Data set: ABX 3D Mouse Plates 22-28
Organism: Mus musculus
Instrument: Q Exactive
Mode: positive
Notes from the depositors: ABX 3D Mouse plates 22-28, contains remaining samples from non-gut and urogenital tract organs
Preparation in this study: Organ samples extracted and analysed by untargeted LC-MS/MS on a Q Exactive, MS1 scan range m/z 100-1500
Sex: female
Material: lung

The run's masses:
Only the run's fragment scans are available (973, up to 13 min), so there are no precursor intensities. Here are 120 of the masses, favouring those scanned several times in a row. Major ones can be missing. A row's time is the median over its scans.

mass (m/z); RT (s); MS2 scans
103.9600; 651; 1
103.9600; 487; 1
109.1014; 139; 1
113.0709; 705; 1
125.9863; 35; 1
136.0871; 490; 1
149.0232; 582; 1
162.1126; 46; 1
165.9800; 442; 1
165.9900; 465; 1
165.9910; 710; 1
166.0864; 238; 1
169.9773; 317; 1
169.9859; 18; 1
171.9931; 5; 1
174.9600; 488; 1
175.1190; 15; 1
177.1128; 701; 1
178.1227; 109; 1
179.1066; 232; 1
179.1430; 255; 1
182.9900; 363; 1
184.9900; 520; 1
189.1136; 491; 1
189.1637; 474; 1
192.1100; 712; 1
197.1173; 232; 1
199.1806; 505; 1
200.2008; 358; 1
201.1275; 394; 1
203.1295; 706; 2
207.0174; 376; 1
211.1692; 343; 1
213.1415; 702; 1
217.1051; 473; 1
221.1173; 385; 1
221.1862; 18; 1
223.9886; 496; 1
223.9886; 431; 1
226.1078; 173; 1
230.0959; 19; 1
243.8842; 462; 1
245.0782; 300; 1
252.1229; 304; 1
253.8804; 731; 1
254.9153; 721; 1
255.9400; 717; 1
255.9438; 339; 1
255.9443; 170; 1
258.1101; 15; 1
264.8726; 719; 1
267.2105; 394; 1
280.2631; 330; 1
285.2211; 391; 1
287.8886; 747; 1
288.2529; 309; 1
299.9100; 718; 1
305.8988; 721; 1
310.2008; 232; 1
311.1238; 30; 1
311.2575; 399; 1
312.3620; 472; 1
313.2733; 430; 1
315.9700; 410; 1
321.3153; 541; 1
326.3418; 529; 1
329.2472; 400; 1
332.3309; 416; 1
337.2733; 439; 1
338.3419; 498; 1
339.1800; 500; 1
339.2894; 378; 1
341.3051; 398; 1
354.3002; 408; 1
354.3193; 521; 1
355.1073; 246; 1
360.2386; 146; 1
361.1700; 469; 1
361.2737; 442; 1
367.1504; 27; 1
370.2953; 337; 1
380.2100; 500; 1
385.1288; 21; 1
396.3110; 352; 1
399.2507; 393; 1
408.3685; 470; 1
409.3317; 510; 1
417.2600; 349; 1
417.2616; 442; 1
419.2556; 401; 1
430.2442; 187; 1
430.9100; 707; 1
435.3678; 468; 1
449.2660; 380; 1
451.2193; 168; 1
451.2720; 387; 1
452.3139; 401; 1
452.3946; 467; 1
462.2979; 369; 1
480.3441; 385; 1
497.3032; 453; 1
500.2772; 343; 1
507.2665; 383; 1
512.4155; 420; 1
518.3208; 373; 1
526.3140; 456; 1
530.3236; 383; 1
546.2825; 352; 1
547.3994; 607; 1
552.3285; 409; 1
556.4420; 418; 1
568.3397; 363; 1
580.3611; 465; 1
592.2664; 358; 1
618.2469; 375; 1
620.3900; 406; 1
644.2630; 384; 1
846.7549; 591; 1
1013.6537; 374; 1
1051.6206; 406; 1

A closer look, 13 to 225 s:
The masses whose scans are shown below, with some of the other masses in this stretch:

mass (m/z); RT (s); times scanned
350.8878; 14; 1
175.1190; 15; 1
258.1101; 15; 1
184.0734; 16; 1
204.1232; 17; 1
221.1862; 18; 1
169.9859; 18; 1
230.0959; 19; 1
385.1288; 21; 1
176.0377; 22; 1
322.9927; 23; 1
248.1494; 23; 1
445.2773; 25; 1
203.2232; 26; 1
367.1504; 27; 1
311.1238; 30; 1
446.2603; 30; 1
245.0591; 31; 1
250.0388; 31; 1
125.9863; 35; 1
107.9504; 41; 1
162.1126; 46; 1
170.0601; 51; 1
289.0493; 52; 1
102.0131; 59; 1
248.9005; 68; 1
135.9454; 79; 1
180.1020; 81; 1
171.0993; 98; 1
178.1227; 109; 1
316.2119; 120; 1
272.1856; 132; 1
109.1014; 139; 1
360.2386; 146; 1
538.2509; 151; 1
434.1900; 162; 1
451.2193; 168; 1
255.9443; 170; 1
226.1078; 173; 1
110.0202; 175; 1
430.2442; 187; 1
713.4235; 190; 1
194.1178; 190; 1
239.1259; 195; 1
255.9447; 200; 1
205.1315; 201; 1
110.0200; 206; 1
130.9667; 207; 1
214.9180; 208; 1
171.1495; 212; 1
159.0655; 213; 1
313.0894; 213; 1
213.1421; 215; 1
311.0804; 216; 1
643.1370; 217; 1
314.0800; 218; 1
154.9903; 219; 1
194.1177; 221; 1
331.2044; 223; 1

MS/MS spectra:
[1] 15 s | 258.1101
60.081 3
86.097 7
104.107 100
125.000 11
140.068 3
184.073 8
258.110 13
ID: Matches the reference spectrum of Glycero-3-phosphocholine. Formula C8H20NO6P, ion [M+H]+, structure C[N+](C)(C)CCOP(=O)([O-])OCC(O)CO. (Lipids and lipid-like molecules > Glycerophospholipids).
Fragment ions: 60.081 = C3H10N+ | 86.097 = C5H12N+ | 104.107 = C5H14NO+ | 125.000 = C2H6O4P+ | 184.073 = C5H15NO4P+ | 258.110 = precursor

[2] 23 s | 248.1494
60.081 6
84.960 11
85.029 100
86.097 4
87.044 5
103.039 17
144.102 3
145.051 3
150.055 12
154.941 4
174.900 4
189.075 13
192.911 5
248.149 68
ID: CAR 4:0;O, C11H21NO5, [M+H]+; acylcarnitine by its class-specific fragments.
Fragment ions: 60.081 = C3H10N+ | 85.029 = C4H5O2+ | 86.097 = C5H12N+ | 87.044 = C4H7O2+ | 103.039 = C4H7O3+ | 150.055 = C8H8NO2+ | 189.075 = C8H13O5+ | 248.149 = precursor

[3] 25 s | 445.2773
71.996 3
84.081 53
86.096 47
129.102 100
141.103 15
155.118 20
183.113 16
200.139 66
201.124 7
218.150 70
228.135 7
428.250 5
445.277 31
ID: C19H37N6O6+; most likely C19H36N6O6 as [M+H]+. No structure assigned. (p = 0.99). Class: Polypeptides.
Fragment ions: 84.081 = C5H10N+ | 86.096 = C5H12N+ | 129.102 = C6H13N2O+ | 141.103 = C7H13N2O+ | 155.118 = C8H15N2O+ | 183.113 = C9H15N2O2+ | 200.139 = C9H18N3O2+ | 201.124 = C9H17N2O3+ | 218.150 = C9H20N3O3+ | 228.135 = C10H18N3O3+ | 428.250 = C19H34N5O6+ | 445.277 = precursor

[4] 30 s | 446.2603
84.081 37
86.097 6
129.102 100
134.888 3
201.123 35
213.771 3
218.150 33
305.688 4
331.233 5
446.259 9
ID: C19H36N5O7+; most likely C19H35N5O7 as [M+H]+. No structure assigned. (p = 0.99). Class: Polypeptides.
Fragment ions: 84.081 = C5H10N+ | 86.097 = C5H12N+ | 129.102 = C6H13N2O+ | 201.123 = C9H17N2O3+ | 218.150 = C9H20N3O3+ | 446.259 = precursor

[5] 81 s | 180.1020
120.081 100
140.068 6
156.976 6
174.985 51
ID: C10H14NO2+; most likely C10H13NO2 as [M+H]+. No structure assigned. (p = 0.98).
Fragment ions: 120.081 = C8H10N+
Possible structures for C10H13NO2 [M+H]+ (probability): Methyl l-phenylalaninate, COC(=O)C(N)Cc1ccccc1, p=27% | other, p=73%

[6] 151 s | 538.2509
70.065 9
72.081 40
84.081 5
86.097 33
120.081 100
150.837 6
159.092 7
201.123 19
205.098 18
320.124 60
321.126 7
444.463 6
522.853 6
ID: C24H36N5O9+; most likely C24H35N5O9 as [M+H]+. No structure assigned. (p = 0.97). Class: Polypeptides.
Fragment ions: 70.065 = C4H8N+ | 72.081 = C4H10N+ | 84.081 = C5H10N+ | 86.097 = C5H12N+ | 120.081 = C8H10N+ | 159.092 = C10H11N2+ | 201.123 = C9H17N2O3+ | 205.098 = C11H13N2O2+ | 320.124 = C15H18N3O5+

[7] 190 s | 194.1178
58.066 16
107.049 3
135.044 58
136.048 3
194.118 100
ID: Tentatively (4-carboxyphenyl)methyl-trimethylazanium, C[N+](C)(C)Cc1ccc(C(=O)O)cc1 (C11H16NO2, [M]+). (p = 0.58).
Fragment ions: 58.066 = C3H8N+ | 107.049 = C7H7O+ | 135.044 = C8H7O2+ | 194.118 = precursor
Possible structures for C11H16NO2 [M]+ (probability): (4-carboxyphenyl)methyl-trimethylazanium, C[N+](C)(C)Cc1ccc(C(=O)O)cc1, p=58% | (3-carboxyphenyl)methyl-trimethylazanium, C[N+](C)(C)Cc1cccc(C(=O)O)c1, p=6% | other, p=36%

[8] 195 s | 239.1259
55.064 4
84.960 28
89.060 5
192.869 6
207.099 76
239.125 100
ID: Best ion formula, uncertain: C11H20NaO4+. A better scan would help confirm this. (p = 0.85).
Fragment ions: 89.060 = C4H9O2+ | 207.099 = C10H16NaO3+ | 239.125 = precursor

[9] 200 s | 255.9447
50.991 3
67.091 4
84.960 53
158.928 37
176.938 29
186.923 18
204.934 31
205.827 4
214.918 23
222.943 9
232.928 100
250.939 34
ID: Reads as inorganic or metal-containing ion. (p = 0.80)

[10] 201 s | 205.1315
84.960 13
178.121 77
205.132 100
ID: C10H18N2NaO+; most likely C10H18N2O as [M+Na]+. No structure assigned. A better scan would help confirm this. (p = 0.81).
Fragment ions: 178.121 = C9H17NNaO+ | 205.132 = precursor

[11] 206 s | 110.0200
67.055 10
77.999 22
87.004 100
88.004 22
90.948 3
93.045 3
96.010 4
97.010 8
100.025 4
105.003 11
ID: Reads as inorganic or metal-containing ion. (p = 0.91)

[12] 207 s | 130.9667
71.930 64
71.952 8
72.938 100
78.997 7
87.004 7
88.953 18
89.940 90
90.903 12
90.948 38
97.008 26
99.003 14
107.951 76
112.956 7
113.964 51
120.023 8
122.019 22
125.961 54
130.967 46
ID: Reads as iron adduct ion (FeC2H5NO2+). (p = 0.97)

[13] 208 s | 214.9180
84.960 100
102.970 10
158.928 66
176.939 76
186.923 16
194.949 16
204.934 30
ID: Reads as inorganic or metal-containing ion. (p = 0.80)

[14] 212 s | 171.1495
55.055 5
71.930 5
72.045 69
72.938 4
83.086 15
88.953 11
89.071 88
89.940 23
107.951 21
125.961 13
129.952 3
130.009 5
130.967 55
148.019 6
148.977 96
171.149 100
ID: Best ion formula, uncertain: C9H19N2O+.

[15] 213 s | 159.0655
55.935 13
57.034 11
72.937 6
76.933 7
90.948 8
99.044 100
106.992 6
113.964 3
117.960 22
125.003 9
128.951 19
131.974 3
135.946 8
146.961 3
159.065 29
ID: Best ion formula, uncertain: C7H11O4+. (p = 0.66).
Fragment ions: 57.034 = C3H5O+ | 99.044 = C5H7O2+ | 159.065 = precursor

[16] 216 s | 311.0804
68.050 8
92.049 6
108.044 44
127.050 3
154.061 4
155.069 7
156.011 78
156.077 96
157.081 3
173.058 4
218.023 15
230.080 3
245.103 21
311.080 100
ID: [M+H]+, C12H14N4O4S, c1cc(N)ccc1S(=O)(=O)Nc1cc(OC)nc(OC)n1, Sulfadimethoxine [level 2] The spectrum does not separate it from Sulfadoxine (COc1ncnc(NS(=O)(=O)c2ccc(N)cc2)c1OC). (Benzenoids / Benzene and substituted derivatives).
Fragment ions: 92.049 = C6H6N+ | 108.044 = C6H6NO+ | 127.050 = C5H7N2O2+ | 154.061 = C6H8N3O2+ | 156.011 = C6H6NO2S+ | 156.077 = C6H10N3O2+ | 218.023 = C6H8N3O4S+ | 245.103 = C12H13N4O2+ | 311.080 = precursor

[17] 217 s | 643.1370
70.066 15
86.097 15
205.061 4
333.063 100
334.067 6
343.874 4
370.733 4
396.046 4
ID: Comes out with scan 16, and together they fit one molecule, C12H14N4O4S, as [M+H]+ there and [2M+Na]+ here. [2M+Na]+ of C12H14N4O4S, probably Sulfadimethoxine, COc1cc(NS(=O)(=O)c2ccc(N)cc2)nc(OC)n1. (p = 0.74). Class: Benzene and substituted derivatives. Another ion of the same compound would help confirm this.
Fragment ions: 70.066 = C4H8N+ | 86.097 = C5H12N+

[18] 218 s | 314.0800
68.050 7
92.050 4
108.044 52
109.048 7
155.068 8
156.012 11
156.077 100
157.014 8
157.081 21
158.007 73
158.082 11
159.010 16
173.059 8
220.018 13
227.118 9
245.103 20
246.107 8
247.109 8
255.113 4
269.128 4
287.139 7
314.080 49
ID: Low-mass fragments fit 158.082 C7H12NO3+, 156.077 C6H10N3O2+, 108.044 C6H6NO+, 68.050 C4H6N+.

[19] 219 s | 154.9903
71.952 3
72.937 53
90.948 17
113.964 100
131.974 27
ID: Reads as inorganic or metal-containing ion. (p = 0.80)

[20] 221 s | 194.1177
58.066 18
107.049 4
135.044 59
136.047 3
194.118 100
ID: Tentatively (4-carboxyphenyl)methyl-trimethylazanium, C[N+](C)(C)Cc1ccc(C(=O)O)cc1 (C11H16NO2, [M]+). (p = 0.58).
Fragment ions: 58.066 = C3H8N+ | 107.049 = C7H7O+ | 135.044 = C8H7O2+ | 194.118 = precursor
Possible structures for C11H16NO2 [M]+ (probability): (4-carboxyphenyl)methyl-trimethylazanium, C[N+](C)(C)Cc1ccc(C(=O)O)cc1, p=58% | (3-carboxyphenyl)methyl-trimethylazanium, C[N+](C)(C)Cc1cccc(C(=O)O)c1, p=6% | other, p=36%

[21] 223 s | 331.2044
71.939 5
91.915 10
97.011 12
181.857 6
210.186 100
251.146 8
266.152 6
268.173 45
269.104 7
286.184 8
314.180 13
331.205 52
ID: Composition C16H31N2O3S+; not identified further. (p = 0.96). Class: Carboxylic acids and derivatives.
Fragment ions: 97.011 = C5H5S+ | 210.186 = C13H24NO+ | 251.146 = C15H23OS+ | 268.173 = C15H26NOS+ | 286.184 = C15H28NO2S+ | 314.180 = C16H28NO3S+ | 331.205 = precursor

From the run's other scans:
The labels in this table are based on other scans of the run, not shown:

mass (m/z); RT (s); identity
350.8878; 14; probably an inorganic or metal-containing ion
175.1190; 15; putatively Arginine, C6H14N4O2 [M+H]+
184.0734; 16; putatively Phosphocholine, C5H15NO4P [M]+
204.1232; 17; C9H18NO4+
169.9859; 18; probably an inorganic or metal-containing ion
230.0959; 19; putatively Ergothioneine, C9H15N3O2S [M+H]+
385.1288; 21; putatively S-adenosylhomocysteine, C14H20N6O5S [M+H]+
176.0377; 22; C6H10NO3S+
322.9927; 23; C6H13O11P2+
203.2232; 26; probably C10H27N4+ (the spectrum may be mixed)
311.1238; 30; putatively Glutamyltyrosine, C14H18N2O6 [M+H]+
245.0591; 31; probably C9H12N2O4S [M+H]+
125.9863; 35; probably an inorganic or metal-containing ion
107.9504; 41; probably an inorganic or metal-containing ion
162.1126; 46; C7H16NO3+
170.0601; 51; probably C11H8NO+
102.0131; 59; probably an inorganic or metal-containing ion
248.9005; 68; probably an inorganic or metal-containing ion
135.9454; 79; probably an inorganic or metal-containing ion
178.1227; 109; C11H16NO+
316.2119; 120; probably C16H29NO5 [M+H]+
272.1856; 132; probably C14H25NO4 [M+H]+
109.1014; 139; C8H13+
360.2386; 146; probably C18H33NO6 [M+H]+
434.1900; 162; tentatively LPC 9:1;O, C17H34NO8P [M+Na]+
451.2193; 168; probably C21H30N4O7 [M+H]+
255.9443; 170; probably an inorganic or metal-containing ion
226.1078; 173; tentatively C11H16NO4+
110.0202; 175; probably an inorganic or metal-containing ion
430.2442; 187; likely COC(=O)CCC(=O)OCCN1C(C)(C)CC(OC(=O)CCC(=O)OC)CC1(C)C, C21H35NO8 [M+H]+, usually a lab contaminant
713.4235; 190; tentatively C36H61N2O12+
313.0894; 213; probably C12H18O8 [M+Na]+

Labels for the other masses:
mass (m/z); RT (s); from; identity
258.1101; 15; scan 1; putatively Glycero-3-phosphocholine, C8H20NO6P [M+H]+
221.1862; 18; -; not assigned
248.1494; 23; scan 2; CAR 4:0;O, C11H21NO5 [M+H]+
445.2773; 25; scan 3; probably C19H36N6O6 [M+H]+
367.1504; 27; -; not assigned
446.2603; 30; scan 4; probably C19H35N5O7 [M+H]+
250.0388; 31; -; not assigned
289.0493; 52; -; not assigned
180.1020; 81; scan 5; probably C10H13NO2 [M+H]+
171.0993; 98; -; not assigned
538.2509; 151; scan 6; probably C24H35N5O9 [M+H]+
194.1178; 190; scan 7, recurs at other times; tentatively (4-carboxyphenyl)methyl-trimethylazanium, C11H16NO2 [M]+, usually a lab contaminant (perhaps background, or a peak's tail)
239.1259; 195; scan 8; tentatively C11H20NaO4+
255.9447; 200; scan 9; probably an inorganic or metal-containing ion
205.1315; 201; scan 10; probably C10H18N2O [M+Na]+
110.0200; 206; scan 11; probably an inorganic or metal-containing ion
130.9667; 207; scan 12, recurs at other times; probably an iron adduct ion (perhaps background, or a peak's tail)
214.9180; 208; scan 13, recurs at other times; probably an inorganic or metal-containing ion (perhaps background, or a peak's tail)
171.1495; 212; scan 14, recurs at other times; tentatively C9H19N2O+ (perhaps background, or a peak's tail)
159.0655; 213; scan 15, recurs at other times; tentatively C7H11O4+ (perhaps background, or a peak's tail)
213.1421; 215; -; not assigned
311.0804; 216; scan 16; putatively Sulfadimethoxine or an isomer, C12H14N4O4S [M+H]+, often an added standard
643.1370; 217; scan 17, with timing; probably [2M+Na]+ of the molecule that gives 311.0804 (putatively Sulfadimethoxine or an isomer), often an added standard
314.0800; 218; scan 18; not assigned
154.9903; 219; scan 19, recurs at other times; probably an inorganic or metal-containing ion (perhaps background, or a peak's tail)
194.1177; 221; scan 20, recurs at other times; tentatively (4-carboxyphenyl)methyl-trimethylazanium, C11H16NO2 [M]+, usually a lab contaminant (perhaps background, or a peak's tail)
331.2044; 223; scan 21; C16H31N2O3S+

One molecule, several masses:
- At 216 s, 2 masses probably come from one molecule, putatively Sulfadimethoxine or an isomer (C12H14N4O4S), often an added standard: 311.0804 [M+H]+ and 643.1370 [2M+Na]+.